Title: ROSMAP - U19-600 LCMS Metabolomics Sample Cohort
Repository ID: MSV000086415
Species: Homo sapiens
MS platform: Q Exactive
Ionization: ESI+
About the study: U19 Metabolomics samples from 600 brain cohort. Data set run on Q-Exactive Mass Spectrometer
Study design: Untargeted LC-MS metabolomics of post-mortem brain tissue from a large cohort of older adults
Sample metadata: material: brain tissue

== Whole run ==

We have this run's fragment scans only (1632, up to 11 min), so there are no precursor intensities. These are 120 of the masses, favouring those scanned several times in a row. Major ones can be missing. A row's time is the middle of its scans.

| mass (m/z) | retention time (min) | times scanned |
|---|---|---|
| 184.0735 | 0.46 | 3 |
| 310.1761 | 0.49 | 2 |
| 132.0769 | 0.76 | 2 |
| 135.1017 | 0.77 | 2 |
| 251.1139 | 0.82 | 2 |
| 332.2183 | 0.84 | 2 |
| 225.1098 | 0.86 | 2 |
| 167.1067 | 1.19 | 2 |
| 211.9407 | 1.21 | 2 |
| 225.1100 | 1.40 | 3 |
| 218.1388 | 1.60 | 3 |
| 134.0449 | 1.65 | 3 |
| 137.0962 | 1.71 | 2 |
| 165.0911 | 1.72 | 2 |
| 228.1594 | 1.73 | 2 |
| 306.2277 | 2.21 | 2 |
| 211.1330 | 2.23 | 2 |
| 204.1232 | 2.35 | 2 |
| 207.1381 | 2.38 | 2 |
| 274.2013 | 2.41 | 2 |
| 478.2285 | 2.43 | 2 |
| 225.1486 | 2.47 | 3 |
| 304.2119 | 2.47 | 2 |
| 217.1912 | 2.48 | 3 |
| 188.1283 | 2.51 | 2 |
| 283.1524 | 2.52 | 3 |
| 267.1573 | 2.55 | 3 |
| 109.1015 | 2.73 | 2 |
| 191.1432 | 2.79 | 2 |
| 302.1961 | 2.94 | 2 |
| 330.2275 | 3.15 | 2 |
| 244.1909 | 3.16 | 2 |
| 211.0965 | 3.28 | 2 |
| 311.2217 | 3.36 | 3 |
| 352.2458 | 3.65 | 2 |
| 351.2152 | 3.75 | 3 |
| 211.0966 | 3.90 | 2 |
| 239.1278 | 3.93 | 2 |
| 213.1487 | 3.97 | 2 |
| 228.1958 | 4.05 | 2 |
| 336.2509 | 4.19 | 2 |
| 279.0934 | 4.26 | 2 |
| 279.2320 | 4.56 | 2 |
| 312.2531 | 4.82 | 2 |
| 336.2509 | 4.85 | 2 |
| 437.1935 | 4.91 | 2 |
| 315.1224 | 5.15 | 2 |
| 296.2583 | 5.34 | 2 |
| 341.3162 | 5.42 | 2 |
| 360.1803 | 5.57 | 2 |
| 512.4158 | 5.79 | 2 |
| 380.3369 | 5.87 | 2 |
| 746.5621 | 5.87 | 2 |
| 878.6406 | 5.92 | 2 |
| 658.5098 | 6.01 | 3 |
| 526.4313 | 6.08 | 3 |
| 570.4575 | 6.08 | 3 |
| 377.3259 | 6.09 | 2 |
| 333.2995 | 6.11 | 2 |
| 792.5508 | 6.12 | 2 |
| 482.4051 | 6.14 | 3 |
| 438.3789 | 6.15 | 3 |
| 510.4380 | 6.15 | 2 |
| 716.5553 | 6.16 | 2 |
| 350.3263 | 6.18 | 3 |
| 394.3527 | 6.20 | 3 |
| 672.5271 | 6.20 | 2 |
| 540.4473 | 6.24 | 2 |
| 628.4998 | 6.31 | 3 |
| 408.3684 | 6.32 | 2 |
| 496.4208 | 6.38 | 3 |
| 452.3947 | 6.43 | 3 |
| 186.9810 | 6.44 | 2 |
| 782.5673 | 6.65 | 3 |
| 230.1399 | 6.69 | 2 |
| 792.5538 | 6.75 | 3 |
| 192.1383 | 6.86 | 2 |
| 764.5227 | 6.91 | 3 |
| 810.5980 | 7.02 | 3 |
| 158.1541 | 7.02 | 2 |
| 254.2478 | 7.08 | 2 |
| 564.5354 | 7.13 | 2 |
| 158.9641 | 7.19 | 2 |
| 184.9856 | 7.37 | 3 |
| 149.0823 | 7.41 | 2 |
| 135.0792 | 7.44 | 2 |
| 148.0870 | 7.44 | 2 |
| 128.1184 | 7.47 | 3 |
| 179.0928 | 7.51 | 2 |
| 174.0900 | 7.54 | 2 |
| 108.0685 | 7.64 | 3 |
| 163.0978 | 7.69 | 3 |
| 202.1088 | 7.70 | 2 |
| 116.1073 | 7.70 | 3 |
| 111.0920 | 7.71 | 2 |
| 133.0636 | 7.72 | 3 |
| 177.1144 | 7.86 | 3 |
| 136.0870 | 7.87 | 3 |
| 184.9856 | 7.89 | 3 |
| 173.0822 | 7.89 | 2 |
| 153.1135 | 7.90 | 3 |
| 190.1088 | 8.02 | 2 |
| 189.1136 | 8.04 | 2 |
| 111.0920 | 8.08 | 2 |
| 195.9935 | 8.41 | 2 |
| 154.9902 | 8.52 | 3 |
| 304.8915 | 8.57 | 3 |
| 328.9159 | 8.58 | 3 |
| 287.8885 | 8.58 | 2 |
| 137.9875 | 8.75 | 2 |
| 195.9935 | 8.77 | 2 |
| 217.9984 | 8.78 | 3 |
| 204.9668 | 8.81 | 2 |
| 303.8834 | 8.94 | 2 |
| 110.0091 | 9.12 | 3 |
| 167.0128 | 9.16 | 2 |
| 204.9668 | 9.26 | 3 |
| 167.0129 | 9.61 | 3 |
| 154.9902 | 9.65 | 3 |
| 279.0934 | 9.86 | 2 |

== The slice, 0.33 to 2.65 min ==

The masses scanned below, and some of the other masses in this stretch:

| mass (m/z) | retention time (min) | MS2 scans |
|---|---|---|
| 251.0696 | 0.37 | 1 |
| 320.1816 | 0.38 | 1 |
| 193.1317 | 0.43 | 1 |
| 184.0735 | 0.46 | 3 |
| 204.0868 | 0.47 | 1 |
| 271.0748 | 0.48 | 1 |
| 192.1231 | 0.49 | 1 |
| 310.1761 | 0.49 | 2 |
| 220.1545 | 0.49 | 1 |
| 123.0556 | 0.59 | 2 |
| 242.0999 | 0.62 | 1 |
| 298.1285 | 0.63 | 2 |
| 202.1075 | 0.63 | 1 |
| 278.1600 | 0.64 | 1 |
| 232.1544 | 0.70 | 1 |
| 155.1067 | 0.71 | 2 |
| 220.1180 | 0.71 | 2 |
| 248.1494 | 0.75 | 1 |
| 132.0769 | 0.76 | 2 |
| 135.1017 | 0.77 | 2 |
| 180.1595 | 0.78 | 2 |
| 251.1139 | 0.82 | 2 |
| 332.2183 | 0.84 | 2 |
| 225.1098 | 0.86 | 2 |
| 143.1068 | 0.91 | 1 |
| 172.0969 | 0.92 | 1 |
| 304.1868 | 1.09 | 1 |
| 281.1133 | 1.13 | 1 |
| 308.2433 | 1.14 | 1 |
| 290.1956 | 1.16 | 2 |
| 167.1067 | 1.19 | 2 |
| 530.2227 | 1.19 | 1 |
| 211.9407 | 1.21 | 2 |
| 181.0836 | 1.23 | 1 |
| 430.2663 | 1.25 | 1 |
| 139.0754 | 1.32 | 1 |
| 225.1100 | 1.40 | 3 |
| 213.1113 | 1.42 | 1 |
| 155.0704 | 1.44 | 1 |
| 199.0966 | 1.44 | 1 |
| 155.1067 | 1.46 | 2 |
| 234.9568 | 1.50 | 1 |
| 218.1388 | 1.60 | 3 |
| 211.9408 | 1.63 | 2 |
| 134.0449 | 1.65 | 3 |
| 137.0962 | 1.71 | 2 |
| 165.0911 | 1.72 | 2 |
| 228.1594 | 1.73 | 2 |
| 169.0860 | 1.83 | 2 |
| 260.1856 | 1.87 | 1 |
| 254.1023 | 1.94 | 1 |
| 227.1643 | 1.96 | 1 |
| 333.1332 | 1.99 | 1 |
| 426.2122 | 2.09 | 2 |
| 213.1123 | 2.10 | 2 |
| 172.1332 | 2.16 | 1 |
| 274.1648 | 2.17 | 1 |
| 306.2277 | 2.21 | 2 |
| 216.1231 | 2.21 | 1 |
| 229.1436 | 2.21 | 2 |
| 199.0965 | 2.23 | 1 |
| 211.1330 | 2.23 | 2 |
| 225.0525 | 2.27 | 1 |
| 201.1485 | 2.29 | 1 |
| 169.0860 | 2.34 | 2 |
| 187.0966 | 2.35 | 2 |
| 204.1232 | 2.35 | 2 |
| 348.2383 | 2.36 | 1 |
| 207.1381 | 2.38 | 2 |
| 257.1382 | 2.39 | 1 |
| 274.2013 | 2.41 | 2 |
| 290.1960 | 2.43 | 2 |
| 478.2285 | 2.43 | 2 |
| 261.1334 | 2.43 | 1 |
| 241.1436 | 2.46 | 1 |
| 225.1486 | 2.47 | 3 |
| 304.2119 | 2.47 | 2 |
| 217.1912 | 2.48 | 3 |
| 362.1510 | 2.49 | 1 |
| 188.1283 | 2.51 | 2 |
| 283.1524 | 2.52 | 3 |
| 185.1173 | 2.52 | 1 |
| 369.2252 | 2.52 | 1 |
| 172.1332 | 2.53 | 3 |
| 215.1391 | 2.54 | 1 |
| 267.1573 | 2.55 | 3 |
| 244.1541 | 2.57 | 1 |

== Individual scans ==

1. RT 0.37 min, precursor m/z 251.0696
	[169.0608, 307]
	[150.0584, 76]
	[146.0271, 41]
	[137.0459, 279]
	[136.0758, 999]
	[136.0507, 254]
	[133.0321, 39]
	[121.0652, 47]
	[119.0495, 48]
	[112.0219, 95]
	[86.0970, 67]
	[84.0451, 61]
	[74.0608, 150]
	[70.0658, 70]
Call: Likely formula C8H14N2O5S ([M+H]+, ion C8H15N2O5S+). (p = 0.95). Likely class: Carboxylic acids and derivatives.
Peak assignments: 70.0658: C4H8N+ | 74.0608: C3H8NO+ | 84.0451: C4H6NO+ | 86.0970: C5H12N+ | 112.0219: C5H6NS+ | 119.0495: C8H7O+ | 121.0652: C8H9O+ | 136.0758: C8H10NO+ | 146.0271: C5H8NO2S+ | 150.0584: C5H12NO2S+ | 169.0608: C7H9N2O3+

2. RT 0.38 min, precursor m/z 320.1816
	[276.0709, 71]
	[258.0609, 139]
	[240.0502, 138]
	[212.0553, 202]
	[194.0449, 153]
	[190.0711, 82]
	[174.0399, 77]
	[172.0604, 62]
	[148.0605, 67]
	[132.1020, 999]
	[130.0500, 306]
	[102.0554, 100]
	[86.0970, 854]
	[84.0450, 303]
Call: Likely formula C13H22N2O6 ([M+NH4]+, ion C13H26N3O6+). (p = 0.89).
Peak assignments: 84.0450: C4H6NO+ | 86.0970: C5H12N+ | 102.0554: C4H8NO2+ | 130.0500: C5H8NO3+ | 132.1020: C6H14NO2+ | 148.0605: C5H10NO4+ | 172.0604: C7H10NO4+ | 174.0399: C6H8NO5+ | 190.0711: C7H12NO5+

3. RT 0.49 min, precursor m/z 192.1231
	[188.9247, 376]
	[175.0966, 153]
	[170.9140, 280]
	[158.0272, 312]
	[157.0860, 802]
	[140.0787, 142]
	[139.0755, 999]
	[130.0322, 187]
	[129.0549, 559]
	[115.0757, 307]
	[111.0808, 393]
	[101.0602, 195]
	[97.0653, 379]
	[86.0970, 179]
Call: Likely formula C8H14O4 ([M+NH4]+, ion C8H18NO4+). (p = 0.94).
Peak assignments: 97.0653: C6H9O+ | 101.0602: C5H9O2+ (C3H9NO2 lost) | 111.0808: C7H11O+ | 115.0757: C6H11O2+ (C2H7NO2 lost) | 129.0549: C6H9O3+ | 139.0755: C8H11O2+ (2 H2O + NH3 lost) | 157.0860: C8H13O3+ (H2O + NH3 lost) | 175.0966: C8H15O4+ (NH3 lost)

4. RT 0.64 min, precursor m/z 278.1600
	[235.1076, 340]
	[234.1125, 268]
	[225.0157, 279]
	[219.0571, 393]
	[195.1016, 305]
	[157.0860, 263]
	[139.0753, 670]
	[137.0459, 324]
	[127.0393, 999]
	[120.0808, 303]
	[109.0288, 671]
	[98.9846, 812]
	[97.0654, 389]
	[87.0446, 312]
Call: Best ion formula, uncertain: C12H24NO6+. The call may need more than this one scan. (p = 0.61).
Peak assignments: 87.0446: C4H7O2+ | 97.0654: C6H9O+ | 109.0288: C6H5O2+ | 127.0393: C6H7O3+ | 137.0459: C4H9O5+ | 139.0753: C8H11O2+ | 157.0860: C8H13O3+ | 195.1016: C11H15O3+

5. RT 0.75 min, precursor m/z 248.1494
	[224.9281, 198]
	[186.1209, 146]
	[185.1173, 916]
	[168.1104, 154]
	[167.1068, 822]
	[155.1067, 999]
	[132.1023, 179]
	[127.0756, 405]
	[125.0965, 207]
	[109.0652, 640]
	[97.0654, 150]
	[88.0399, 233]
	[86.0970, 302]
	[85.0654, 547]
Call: The ion is C11H22NO5+. (p = 0.99).
Peak assignments: 85.0654: C5H9O+ | 97.0654: C6H9O+ | 109.0652: C7H9O+ | 125.0965: C8H13O+ | 127.0756: C7H11O2+ | 155.1067: C9H15O2+ (C2H7NO3 lost) | 167.1068: C10H15O2+ | 185.1173: C10H17O3+ (CH5NO2 lost)

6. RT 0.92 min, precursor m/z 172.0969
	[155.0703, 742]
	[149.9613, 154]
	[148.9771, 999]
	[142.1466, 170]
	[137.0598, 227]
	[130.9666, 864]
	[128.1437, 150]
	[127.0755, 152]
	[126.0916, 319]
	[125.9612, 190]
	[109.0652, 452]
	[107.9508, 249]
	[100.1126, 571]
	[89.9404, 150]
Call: The ion is C8H14NO3+. Some main peaks are unassigned, so the spectrum may be mixed.

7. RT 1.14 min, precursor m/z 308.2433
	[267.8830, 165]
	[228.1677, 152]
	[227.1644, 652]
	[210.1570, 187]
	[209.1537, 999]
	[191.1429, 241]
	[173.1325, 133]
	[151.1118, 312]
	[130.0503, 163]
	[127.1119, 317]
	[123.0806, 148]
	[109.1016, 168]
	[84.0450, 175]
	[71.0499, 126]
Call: Likely formula C15H30O5 ([M+NH4]+, ion C15H34NO5+). (p = 0.74).
Peak assignments: 71.0499: C4H7O+ | 109.1016: C8H13+ | 123.0806: C8H11O+ | 127.1119: C8H15O+ | 151.1118: C10H15O+ | 191.1429: C13H19O+ | 209.1537: C13H21O2+ | 227.1644: C13H23O3+

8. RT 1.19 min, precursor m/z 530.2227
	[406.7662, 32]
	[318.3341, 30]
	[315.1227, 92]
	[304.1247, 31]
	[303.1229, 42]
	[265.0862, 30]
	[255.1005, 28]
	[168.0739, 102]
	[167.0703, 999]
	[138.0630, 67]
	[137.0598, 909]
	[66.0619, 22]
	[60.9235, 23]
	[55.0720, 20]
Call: Likely formula C24H32O12 ([M+NH4]+, ion C24H36NO12+). (p = 0.99).
Peak assignments: 137.0598: C8H9O2+ | 167.0703: C9H11O3+ | 303.1229: C17H19O5+

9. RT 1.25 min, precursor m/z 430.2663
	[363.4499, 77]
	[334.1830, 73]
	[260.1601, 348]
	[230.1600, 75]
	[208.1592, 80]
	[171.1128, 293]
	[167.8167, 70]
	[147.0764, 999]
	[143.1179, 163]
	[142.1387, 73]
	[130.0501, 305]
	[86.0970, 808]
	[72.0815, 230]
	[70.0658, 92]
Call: Likely formula C19H35N5O6 ([M+H]+, ion C19H36N5O6+). (p = 0.95). Likely class: Polypeptides.
Possible structures for C19H35N5O6 [M+H]+ (probability): CC(C)CC(NC(=O)C(NC(=O)C(C)N)C(C)C)C(=O)NC(CCC(N)=O)C(=O)O (in silico) (9%) | CCC(C)C(NC(=O)C(NC(=O)C(C)N)C(C)C)C(=O)NC(CCC(N)=O)C(=O)O (in silico) (3%) | none of these (88%)
Peak assignments: 70.0658: C4H8N+ | 72.0815: C4H10N+ | 86.0970: C5H12N+ | 130.0501: C5H8NO3+ | 143.1179: C7H15N2O+ | 147.0764: C5H11N2O3+ | 171.1128: C8H15N2O2+

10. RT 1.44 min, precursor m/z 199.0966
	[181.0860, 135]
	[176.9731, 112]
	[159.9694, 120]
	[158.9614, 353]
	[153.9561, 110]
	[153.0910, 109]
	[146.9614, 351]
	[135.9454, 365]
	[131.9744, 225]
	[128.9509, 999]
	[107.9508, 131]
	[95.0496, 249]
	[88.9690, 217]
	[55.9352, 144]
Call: The ion is C10H15O4+. This scan alone may not settle the call. Some main peaks are unassigned, so the spectrum may be mixed.

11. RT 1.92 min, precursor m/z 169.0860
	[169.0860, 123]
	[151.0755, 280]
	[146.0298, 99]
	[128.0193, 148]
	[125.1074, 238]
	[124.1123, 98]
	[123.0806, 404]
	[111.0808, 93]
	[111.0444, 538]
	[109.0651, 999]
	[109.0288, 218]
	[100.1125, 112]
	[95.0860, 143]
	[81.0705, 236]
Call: The ion is C9H13O3+. (p = 1.00).
Peak assignments: 81.0705: C6H9+ (C3H4O3 lost) | 95.0860: C7H11+ (C2H2O3 lost) | 109.0288: C6H5O2+ (C3H8O lost) | 109.0651: C7H9O+ (C2H4O2 lost) | 111.0444: C6H7O2+ (C3H6O lost) | 111.0808: C7H11O+ (C2H2O2 lost) | 123.0806: C8H11O+ (CH2O2 lost) | 151.0755: C9H11O2+ (H2O lost) | 169.0860: precursor

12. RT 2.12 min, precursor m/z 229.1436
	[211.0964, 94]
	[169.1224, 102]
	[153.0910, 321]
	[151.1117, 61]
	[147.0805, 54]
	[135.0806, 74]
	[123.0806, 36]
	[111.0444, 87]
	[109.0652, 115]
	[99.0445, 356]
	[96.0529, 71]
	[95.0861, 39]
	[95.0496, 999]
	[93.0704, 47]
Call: Likely formula C12H20O4 ([M+H]+, ion C12H21O4+). (p = 0.93).
Peak assignments: 93.0704: C7H9+ | 95.0496: C6H7O+ | 99.0445: C5H7O2+ | 109.0652: C7H9O+ | 111.0444: C6H7O2+ | 135.0806: C9H11O+ | 147.0805: C10H11O+ | 151.1117: C10H15O+ (C2H6O3 lost) | 153.0910: C9H13O2+ (C3H8O2 lost) | 169.1224: C10H17O2+ (C2H4O2 lost)

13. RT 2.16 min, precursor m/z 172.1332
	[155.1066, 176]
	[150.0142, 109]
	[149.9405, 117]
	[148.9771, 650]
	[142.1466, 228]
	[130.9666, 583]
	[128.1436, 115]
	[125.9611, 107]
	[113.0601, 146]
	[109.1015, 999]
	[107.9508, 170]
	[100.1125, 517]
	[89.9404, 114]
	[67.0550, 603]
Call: The ion is C9H18NO2+. (p = 0.99).
Peak assignments: 67.0550: C5H7+ | 109.1015: C8H13+ (CH5NO2 lost) | 113.0601: C6H9O2+ (C3H9N lost) | 155.1066: C9H15O2+ (NH3 lost)

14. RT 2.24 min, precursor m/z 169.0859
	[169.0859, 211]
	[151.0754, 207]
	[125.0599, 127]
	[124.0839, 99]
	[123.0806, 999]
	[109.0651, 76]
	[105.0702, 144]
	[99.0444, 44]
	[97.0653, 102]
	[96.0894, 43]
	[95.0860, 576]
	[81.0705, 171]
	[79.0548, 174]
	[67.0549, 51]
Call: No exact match. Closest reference: Terrein, CCCC1CC(=O)C(=O)C1=O ([M+H]+ 155.0703), shifted by +14.0157 (+CH2). Formula C9H12O3, [M+H]+. Reads as one more CH2 (methylated form or homolog). The link is tentative.
Peak assignments: 67.0549: C5H7+ | 79.0548: C6H7+ (C3H6O3 lost) | 81.0705: C6H9+ (C3H4O3 lost) | 95.0860: C7H11+ (C2H2O3 lost) | 97.0653: C6H9O+ (C3H4O2 lost) | 99.0444: C5H7O2+ (C4H6O lost) | 105.0702: C8H9+ (CH2O2 + H2O lost) | 109.0651: C7H9O+ (C2H4O2 lost) | 123.0806: C8H11O+ (CH2O2 lost) | 125.0599: C7H9O2+ (C2H4O lost) | 151.0754: C9H11O2+ (H2O lost) | 169.0859: precursor

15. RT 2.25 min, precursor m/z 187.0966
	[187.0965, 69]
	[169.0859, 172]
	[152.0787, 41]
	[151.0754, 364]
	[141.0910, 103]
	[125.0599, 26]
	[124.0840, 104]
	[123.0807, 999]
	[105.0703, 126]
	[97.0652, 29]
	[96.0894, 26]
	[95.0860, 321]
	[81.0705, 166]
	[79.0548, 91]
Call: The ion is C9H15O4+. (p = 1.00).
Peak assignments: 79.0548: C6H7+ | 81.0705: C6H9+ | 95.0860: C7H11+ (C2H4O4 lost) | 105.0703: C8H9+ | 123.0807: C8H11O+ (CH2O2 + H2O lost) | 141.0910: C8H13O2+ (CH2O2 lost) | 151.0754: C9H11O2+ (2 H2O lost) | 169.0859: C9H13O3+ (H2O lost) | 187.0965: precursor

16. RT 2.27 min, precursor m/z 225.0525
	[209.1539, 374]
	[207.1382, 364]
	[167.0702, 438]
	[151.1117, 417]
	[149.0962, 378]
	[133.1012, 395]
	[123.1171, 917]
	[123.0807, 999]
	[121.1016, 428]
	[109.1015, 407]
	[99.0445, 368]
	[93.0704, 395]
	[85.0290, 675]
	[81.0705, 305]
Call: Likely formula C9H14O4 ([M+K]+, ion C9H14KO4+). This ion alone may not settle the call. (p = 0.76).
Peak assignments: 81.0705: C6H9+ | 85.0290: C4H5O2+ | 93.0704: C7H9+ | 99.0445: C5H7O2+ | 123.0807: C8H11O+ | 167.0702: C9H11O3+

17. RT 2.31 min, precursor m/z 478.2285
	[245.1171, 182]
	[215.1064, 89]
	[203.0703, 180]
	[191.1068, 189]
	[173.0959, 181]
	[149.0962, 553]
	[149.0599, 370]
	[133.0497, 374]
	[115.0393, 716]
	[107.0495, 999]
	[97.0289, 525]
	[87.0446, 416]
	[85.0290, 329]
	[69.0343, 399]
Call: The ion is C21H36NO11+. (p = 1.00). Likely class: Fatty Acyls.
Peak assignments: 69.0343: C4H5O+ | 85.0290: C4H5O2+ | 87.0446: C4H7O2+ | 97.0289: C5H5O2+ | 107.0495: C7H7O+ | 115.0393: C5H7O3+ | 133.0497: C5H9O4+ | 149.0599: C9H9O2+ | 149.0962: C10H13O+ | 173.0959: C12H13O+ | 191.1068: C12H15O2+ | 203.0703: C12H11O3+ | 215.1064: C14H15O2+ | 245.1171: C15H17O3+

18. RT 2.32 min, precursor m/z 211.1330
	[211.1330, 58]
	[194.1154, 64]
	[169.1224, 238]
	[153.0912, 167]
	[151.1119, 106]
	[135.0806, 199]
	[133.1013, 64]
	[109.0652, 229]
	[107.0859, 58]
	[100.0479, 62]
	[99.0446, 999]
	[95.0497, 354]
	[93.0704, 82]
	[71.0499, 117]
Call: Elutes with scan 12, and the two masses fit one molecule, C12H20O4, as [M+H]+ there and [M+H-H2O]+ here. So this ion is probably C12H19O3+.
Peak assignments: 71.0499: C4H7O+ | 93.0704: C7H9+ | 95.0497: C6H7O+ | 99.0446: C5H7O2+ | 107.0859: C8H11+ | 109.0652: C7H9O+ | 133.1013: C10H13+ (C2H6O3 lost) | 135.0806: C9H11O+ (C3H8O2 lost) | 151.1119: C10H15O+ (C2H4O2 lost) | 153.0912: C9H13O2+ (C3H6O lost) | 169.1224: C10H17O2+ (C2H2O lost) | 211.1330: precursor

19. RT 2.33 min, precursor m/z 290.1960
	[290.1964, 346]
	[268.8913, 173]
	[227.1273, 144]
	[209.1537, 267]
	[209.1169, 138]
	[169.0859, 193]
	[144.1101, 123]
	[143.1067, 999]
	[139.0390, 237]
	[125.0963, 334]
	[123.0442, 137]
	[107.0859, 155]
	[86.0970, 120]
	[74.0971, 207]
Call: The ion is C14H28NO5+. (p = 0.92).
Peak assignments: 107.0859: C8H11+ | 123.0442: C7H7O2+ | 125.0963: C8H13O+ | 139.0390: C7H7O3+ | 143.1067: C8H15O2+ | 209.1169: C12H17O3+ | 209.1537: C13H21O2+ | 290.1964: precursor

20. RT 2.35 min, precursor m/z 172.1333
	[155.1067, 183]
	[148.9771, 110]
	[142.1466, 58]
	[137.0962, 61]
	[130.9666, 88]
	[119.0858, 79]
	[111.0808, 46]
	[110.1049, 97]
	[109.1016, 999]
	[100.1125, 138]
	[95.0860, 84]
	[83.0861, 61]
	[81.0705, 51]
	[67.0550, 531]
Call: Likely formula C9H14O2 ([M+NH4]+, ion C9H18NO2+). (p = 0.90).
Peak assignments: 67.0550: C5H7+ | 81.0705: C6H9+ (C3H9NO2 lost) | 83.0861: C6H11+ (C3H7NO2 lost) | 95.0860: C7H11+ (C2H7NO2 lost) | 109.1016: C8H13+ (CH5NO2 lost) | 111.0808: C7H11O+ (C2H7NO lost) | 119.0858: C9H11+ (2 H2O + NH3 lost) | 137.0962: C9H13O+ (H2O + NH3 lost) | 155.1067: C9H15O2+ (NH3 lost)

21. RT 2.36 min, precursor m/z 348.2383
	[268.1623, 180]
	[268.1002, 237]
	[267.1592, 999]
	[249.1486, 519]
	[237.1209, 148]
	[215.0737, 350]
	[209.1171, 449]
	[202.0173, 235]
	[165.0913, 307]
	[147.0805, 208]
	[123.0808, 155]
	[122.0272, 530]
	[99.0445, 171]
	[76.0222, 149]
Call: Likely formula C17H30O6 ([M+NH4]+, ion C17H34NO6+). (p = 0.90).
Peak assignments: 99.0445: C5H7O2+ | 123.0808: C8H11O+ | 147.0805: C10H11O+ | 165.0913: C10H13O2+ | 249.1486: C15H21O3+ | 267.1592: C15H23O4+

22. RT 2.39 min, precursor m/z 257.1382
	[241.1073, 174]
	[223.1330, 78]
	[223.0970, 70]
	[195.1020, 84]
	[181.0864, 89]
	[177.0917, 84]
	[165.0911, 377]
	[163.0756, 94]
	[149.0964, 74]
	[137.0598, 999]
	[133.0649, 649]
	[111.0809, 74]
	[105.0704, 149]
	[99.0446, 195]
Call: Likely formula C13H20O5 ([M+H]+, ion C13H21O5+). (p = 0.98).
Possible structures for C13H20O5 [M+H]+ (probability): 2-[4-(3-Hydroxypropyl)-2-methoxyphenoxy]-1,3-propanediol, COc1cc(CCCO)ccc1OC(CO)CO (18%) | none of these (82%)
Peak assignments: 99.0446: C5H7O2+ | 105.0704: C8H9+ | 111.0809: C7H11O+ | 133.0649: C9H9O+ | 137.0598: C8H9O2+ | 149.0964: C10H13O+ | 163.0756: C10H11O2+ | 165.0911: C10H13O2+ (C3H8O3 lost) | 177.0917: C11H13O2+ | 181.0864: C10H13O3+ (C3H8O2 lost) | 195.1020: C11H15O3+ (C2H6O2 lost) | 223.0970: C12H15O4+ | 241.1073: C12H17O5+ (CH4 lost)

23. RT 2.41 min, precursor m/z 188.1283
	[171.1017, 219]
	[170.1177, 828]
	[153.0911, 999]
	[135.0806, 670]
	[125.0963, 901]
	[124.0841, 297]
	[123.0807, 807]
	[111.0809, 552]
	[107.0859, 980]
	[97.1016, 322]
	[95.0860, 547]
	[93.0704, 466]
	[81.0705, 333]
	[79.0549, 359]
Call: The ion is C9H18NO3+. (p = 1.00).
Peak assignments: 79.0549: C6H7+ | 81.0705: C6H9+ | 93.0704: C7H9+ | 95.0860: C7H11+ (C2H7NO3 lost) | 97.1016: C7H13+ (C2H5NO3 lost) | 107.0859: C8H11+ | 111.0809: C7H11O+ (C2H7NO2 lost) | 123.0807: C8H11O+ | 125.0963: C8H13O+ (CH5NO2 lost) | 135.0806: C9H11O+ (2 H2O + NH3 lost) | 153.0911: C9H13O2+ (H2O + NH3 lost) | 170.1177: C9H16NO2+ (H2O lost) | 171.1017: C9H15O3+ (NH3 lost)

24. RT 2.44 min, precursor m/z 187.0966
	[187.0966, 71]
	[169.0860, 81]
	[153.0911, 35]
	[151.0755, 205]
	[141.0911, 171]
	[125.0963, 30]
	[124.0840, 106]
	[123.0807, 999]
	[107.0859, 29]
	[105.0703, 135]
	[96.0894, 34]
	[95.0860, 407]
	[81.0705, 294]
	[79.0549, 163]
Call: Elutes with scan 16, and together they fit one molecule, C9H14O4, as [M+K]+ there and [M+H]+ here. The ion is then C9H15O4+.
Peak assignments: 79.0549: C6H7+ | 81.0705: C6H9+ | 95.0860: C7H11+ (C2H4O4 lost) | 105.0703: C8H9+ | 123.0807: C8H11O+ (CH2O2 + H2O lost) | 141.0911: C8H13O2+ (CH2O2 lost) | 151.0755: C9H11O2+ (2 H2O lost) | 169.0860: C9H13O3+ (H2O lost) | 187.0966: precursor

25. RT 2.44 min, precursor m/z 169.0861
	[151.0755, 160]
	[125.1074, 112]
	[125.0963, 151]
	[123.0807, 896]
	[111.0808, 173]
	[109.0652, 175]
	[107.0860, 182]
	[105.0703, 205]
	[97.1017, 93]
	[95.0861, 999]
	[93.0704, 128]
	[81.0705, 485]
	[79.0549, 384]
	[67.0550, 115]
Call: The ion is C9H13O3+. (p = 1.00).
Peak assignments: 67.0550: C5H7+ | 79.0549: C6H7+ (C3H6O3 lost) | 81.0705: C6H9+ (C3H4O3 lost) | 93.0704: C7H9+ (C2H4O3 lost) | 95.0861: C7H11+ (C2H2O3 lost) | 97.1017: C7H13+ (C2O3 lost) | 105.0703: C8H9+ (CH2O2 + H2O lost) | 107.0860: C8H11+ (CH2O3 lost) | 109.0652: C7H9O+ (C2H4O2 lost) | 111.0808: C7H11O+ (C2H2O2 lost) | 123.0807: C8H11O+ (CH2O2 lost) | 125.0963: C8H13O+ (CO2 lost) | 151.0755: C9H11O2+ (H2O lost)

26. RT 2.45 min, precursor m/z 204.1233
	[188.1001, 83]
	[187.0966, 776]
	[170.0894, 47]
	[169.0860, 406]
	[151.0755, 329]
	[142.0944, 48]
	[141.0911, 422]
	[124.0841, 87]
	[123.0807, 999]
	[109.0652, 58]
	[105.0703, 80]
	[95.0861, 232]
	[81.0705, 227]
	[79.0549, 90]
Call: The ion is C9H18NO4+. (p = 1.00).
Peak assignments: 79.0549: C6H7+ | 81.0705: C6H9+ | 95.0861: C7H11+ | 105.0703: C8H9+ | 109.0652: C7H9O+ | 123.0807: C8H11O+ | 141.0911: C8H13O2+ (CH5NO2 lost) | 151.0755: C9H11O2+ (2 H2O + NH3 lost) | 169.0860: C9H13O3+ (H2O + NH3 lost) | 187.0966: C9H15O4+ (NH3 lost)

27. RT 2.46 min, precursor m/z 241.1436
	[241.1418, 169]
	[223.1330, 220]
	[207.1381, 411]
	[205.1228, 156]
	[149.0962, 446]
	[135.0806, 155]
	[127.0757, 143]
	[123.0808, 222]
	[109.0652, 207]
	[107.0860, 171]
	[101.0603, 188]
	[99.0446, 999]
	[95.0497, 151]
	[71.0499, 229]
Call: The ion is C13H21O4+. (p = 0.98).
Peak assignments: 71.0499: C4H7O+ | 95.0497: C6H7O+ | 99.0446: C5H7O2+ | 101.0603: C5H9O2+ | 107.0860: C8H11+ | 109.0652: C7H9O+ | 123.0808: C8H11O+ | 127.0757: C7H11O2+ | 135.0806: C9H11O+ | 149.0962: C10H13O+ (C3H8O3 lost) | 205.1228: C13H17O2+ (2 H2O lost) | 223.1330: C13H19O3+ (H2O lost) | 241.1418: precursor

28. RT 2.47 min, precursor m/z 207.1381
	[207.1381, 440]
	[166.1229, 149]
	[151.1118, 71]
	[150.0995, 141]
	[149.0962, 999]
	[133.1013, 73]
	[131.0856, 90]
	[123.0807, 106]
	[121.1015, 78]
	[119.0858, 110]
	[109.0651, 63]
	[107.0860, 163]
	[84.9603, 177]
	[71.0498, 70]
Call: The ion is C13H19O2+. (p = 1.00).
Peak assignments: 71.0498: C4H7O+ | 107.0860: C8H11+ | 109.0651: C7H9O+ (C6H10O lost) | 119.0858: C9H11+ (C4H8O2 lost) | 121.1015: C9H13+ (C4H6O2 lost) | 123.0807: C8H11O+ (C5H8O lost) | 131.0856: C10H11+ (C3H8O2 lost) | 133.1013: C10H13+ (C3H6O2 lost) | 149.0962: C10H13O+ (C3H6O lost) | 151.1118: C10H15O+ (C3H4O lost) | 207.1381: precursor

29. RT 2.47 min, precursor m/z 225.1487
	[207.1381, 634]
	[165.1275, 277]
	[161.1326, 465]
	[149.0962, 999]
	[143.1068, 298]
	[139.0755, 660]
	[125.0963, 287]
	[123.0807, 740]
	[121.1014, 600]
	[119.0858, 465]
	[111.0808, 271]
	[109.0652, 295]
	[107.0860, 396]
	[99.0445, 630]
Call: The ion is C13H21O3+. (p = 1.00).
Peak assignments: 99.0445: C5H7O2+ | 107.0860: C8H11+ | 109.0652: C7H9O+ | 111.0808: C7H11O+ | 119.0858: C9H11+ | 121.1014: C9H13+ | 123.0807: C8H11O+ | 125.0963: C8H13O+ | 139.0755: C8H11O2+ (C5H10O lost) | 143.1068: C8H15O2+ (C5H6O lost) | 149.0962: C10H13O+ (C3H8O2 lost) | 161.1326: C12H17+ (CH2O2 + H2O lost) | 165.1275: C11H17O+ (C2H4O2 lost) | 207.1381: C13H19O2+ (H2O lost)

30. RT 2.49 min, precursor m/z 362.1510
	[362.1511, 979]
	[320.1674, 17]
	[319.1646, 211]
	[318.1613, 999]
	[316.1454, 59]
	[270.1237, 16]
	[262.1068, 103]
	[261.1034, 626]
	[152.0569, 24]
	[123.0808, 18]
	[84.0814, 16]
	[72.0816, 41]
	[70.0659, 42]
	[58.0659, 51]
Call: [M+H]+ of C18H20FN3O4: Levofloxacin, CC1COc2c(N3CCN(C)CC3)c(F)cc3c(=O)c(C(=O)O)cn1c23. (p = 0.91). Likely class: Quinolines and derivatives.
Possible structures for C18H20FN3O4 [M+H]+ (probability): Levofloxacin, CC1COc2c(N3CCN(C)CC3)c(F)cc3c(=O)c(C(=O)O)cn1c23 (91%) | none of these (9%)
Peak assignments: 58.0659: C3H8N+ | 70.0659: C4H8N+ | 72.0816: C4H10N+ | 318.1613: C17H21FN3O2+ (CO2 lost) | 362.1511: precursor

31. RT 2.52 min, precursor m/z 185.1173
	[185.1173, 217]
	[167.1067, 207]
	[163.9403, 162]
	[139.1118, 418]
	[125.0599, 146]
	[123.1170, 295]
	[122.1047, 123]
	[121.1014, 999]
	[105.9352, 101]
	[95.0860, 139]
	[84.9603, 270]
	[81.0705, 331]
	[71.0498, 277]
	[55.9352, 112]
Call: The ion is C10H17O3+. (p = 1.00).
Peak assignments: 71.0498: C4H7O+ | 81.0705: C6H9+ | 95.0860: C7H11+ (C3H6O3 lost) | 121.1014: C9H13+ (CH2O2 + H2O lost) | 123.1170: C9H15+ (CH2O3 lost) | 125.0599: C7H9O2+ (C3H8O lost) | 139.1118: C9H15O+ (CH2O2 lost) | 167.1067: C10H15O2+ (H2O lost) | 185.1173: precursor

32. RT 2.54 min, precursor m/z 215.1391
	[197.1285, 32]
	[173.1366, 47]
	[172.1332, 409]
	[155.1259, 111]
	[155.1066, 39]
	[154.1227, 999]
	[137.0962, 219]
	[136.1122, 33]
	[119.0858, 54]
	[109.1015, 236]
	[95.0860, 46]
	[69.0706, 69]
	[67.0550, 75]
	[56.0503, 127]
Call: Likely formula C10H18N2O3 ([M+H]+, ion C10H19N2O3+). (p = 0.94).
Possible structures for C10H18N2O3 [M+H]+ (probability): Dethiobiotin, CC1NC(=O)NC1CCCCCC(=O)O (34%) | 2-[1-[(carbamoylamino)methyl]cyclohexyl]acetic acid, NC(=O)NCC1(CC(=O)O)CCCCC1 (4%) | none of these (62%)
Peak assignments: 56.0503: C3H6N+ | 67.0550: C5H7+ | 69.0706: C5H9+ | 95.0860: C7H11+ | 109.1015: C8H13+ | 119.0858: C9H11+ | 137.0962: C9H13O+ (CH6N2O2 lost) | 154.1227: C9H16NO+ (CH3NO2 lost) | 172.1332: C9H18NO2+ (HNCO lost)

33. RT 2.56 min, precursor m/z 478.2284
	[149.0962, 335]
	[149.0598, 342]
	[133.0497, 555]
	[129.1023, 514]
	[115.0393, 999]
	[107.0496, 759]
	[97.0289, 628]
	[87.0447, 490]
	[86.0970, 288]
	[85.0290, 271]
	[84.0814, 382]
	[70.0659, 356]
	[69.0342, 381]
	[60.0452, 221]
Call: The ion is C21H36NO11+. (p = 1.00). Likely class: Fatty Acyls.
Peak assignments: 69.0342: C4H5O+ | 85.0290: C4H5O2+ | 87.0447: C4H7O2+ | 97.0289: C5H5O2+ | 107.0496: C7H7O+ | 115.0393: C5H7O3+ | 133.0497: C5H9O4+ | 149.0598: C9H9O2+ | 149.0962: C10H13O+

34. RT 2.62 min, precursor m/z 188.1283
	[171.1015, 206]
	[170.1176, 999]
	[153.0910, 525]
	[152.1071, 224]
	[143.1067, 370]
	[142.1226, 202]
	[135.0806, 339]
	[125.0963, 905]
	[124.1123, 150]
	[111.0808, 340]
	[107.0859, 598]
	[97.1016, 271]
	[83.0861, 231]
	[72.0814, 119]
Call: Likely formula C9H17NO3 ([M+H]+, ion C9H18NO3+). (p = 0.94). Likely class: Fatty Acyls.
Possible structures for C9H17NO3 [M+H]+ (probability): 9-amino-9-oxononanoic acid, NC(=O)CCCCCCCC(=O)O (52%) | 8-amino-7-oxononanoic acid, CC(N)C(=O)CCCCCC(=O)O (7%) | 8-amino-2-methyl-8-oxooctanoic acid, CC(CCCCCC(N)=O)C(=O)O (5%) | none of these (36%)
Peak assignments: 72.0814: C4H10N+ | 83.0861: C6H11+ | 97.1016: C7H13+ (C2H5NO3 lost) | 107.0859: C8H11+ | 111.0808: C7H11O+ (C2H7NO2 lost) | 124.1123: C8H14N+ (CH2O2 + H2O lost) | 125.0963: C8H13O+ (CH5NO2 lost) | 135.0806: C9H11O+ (2 H2O + NH3 lost) | 142.1226: C8H16NO+ (CH2O2 lost) | 143.1067: C8H15O2+ (CH3NO lost) | 152.1071: C9H14NO+ (2 H2O lost) | 153.0910: C9H13O2+ (H2O + NH3 lost) | 170.1176: C9H16NO2+ (H2O lost) | 171.1015: C9H15O3+ (NH3 lost)

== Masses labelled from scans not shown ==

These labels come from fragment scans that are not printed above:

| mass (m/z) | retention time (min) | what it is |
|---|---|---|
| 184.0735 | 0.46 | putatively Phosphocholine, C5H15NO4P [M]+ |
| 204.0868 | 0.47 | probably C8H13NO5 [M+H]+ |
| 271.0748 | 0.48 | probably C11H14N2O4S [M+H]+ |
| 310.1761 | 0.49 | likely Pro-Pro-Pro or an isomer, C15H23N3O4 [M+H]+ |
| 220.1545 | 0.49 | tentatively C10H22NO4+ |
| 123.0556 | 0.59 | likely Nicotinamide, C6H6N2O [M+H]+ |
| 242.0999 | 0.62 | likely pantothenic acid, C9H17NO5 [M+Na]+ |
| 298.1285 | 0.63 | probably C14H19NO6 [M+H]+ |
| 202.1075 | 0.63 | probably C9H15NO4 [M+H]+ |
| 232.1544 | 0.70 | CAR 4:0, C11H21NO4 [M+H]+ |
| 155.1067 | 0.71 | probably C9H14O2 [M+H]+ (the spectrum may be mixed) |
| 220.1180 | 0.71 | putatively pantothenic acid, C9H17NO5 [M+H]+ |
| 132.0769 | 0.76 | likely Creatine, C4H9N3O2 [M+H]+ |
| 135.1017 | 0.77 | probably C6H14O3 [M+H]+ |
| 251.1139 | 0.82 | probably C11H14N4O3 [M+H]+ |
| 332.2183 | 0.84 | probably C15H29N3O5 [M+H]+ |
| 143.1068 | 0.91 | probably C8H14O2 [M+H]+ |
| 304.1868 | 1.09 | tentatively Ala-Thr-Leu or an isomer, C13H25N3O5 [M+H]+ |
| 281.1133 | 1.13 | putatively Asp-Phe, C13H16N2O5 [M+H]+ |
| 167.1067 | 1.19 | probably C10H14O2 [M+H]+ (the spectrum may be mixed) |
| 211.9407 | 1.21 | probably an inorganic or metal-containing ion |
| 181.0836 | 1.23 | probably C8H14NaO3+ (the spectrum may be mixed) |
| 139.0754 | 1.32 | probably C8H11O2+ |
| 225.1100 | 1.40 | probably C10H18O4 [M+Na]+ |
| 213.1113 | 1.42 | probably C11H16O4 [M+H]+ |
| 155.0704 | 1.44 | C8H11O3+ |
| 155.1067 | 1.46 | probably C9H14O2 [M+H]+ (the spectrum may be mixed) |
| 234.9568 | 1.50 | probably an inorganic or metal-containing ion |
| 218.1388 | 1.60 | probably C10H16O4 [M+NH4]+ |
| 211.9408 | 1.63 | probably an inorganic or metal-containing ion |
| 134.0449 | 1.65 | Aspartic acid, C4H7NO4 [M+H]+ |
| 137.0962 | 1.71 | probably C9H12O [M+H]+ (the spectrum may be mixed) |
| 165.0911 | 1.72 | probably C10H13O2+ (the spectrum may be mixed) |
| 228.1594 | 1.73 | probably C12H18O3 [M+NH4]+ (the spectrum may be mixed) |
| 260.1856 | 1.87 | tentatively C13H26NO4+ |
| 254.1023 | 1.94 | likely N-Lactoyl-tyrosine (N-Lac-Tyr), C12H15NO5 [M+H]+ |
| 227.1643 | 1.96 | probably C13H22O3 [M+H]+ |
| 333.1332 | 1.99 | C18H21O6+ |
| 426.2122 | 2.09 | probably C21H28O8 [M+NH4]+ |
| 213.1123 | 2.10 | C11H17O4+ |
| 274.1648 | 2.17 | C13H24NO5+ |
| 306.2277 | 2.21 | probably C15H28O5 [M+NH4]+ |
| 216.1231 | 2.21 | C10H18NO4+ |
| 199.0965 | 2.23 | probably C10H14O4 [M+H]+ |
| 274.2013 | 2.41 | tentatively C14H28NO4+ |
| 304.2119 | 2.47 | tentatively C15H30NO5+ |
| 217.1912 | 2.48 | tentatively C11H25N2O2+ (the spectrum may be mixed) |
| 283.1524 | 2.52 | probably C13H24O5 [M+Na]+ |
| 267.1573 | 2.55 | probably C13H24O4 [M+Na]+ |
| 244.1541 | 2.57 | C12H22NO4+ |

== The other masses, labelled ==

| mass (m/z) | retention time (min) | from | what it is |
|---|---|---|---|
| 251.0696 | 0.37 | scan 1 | probably C8H14N2O5S [M+H]+ |
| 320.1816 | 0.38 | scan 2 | probably C13H22N2O6 [M+NH4]+ |
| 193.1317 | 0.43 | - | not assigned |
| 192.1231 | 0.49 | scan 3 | probably C8H14O4 [M+NH4]+ |
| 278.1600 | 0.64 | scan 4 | tentatively C12H24NO6+ |
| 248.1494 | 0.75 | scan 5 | C11H22NO5+ |
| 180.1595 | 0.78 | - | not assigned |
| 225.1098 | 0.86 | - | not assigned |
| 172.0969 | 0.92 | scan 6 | probably C8H14NO3+ (the spectrum may be mixed) |
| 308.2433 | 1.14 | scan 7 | probably C15H30O5 [M+NH4]+ |
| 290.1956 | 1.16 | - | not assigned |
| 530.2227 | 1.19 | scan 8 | probably C24H32O12 [M+NH4]+ |
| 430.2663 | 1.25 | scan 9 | probably C19H35N5O6 [M+H]+ |
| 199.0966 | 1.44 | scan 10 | probably C10H15O4+ (the spectrum may be mixed) |
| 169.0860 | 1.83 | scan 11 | C9H13O3+ |
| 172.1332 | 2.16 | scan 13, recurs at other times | C9H18NO2+ (perhaps background, or a peak's tail) |
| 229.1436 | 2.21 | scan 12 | probably C12H20O4 [M+H]+ |
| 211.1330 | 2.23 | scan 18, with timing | probably [M+H-H2O]+ of the molecule that gives 229.1436 (C12H20O4) |
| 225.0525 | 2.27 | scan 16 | probably C9H14O4 [M+K]+ |
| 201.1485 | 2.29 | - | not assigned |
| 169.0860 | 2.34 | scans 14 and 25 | probably C9H12O3 [M+H]+ |
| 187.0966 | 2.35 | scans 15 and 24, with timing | probably [M+H]+ of the molecule that gives 225.0525 (C9H14O4) |
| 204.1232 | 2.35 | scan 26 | C9H18NO4+ |
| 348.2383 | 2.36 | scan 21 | probably C17H30O6 [M+NH4]+ |
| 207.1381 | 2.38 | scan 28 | C13H19O2+ |
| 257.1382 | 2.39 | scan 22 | probably C13H20O5 [M+H]+ |
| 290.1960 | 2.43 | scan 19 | C14H28NO5+ |
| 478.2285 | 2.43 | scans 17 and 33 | C21H36NO11+ |
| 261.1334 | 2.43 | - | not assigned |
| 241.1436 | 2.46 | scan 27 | C13H21O4+ |
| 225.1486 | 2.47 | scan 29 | C13H21O3+ |
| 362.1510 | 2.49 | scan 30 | Levofloxacin, C18H20FN3O4 [M+H]+ |
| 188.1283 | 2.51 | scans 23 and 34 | probably C9H17NO3 [M+H]+ |
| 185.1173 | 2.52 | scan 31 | C10H17O3+ |
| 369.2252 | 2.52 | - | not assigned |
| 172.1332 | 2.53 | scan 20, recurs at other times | probably C9H14O2 [M+NH4]+ (perhaps background, or a peak's tail) |
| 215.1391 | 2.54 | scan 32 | probably C10H18N2O3 [M+H]+ |

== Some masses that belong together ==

- At 2.21 min, 2 masses probably come from one molecule, C12H20O4: 229.1436 [M+H]+ and 211.1330 [M+H-H2O]+.
- At 2.27 min, 2 masses probably come from one molecule, C9H14O4: 225.0525 [M+K]+ and 187.0966 [M+H]+.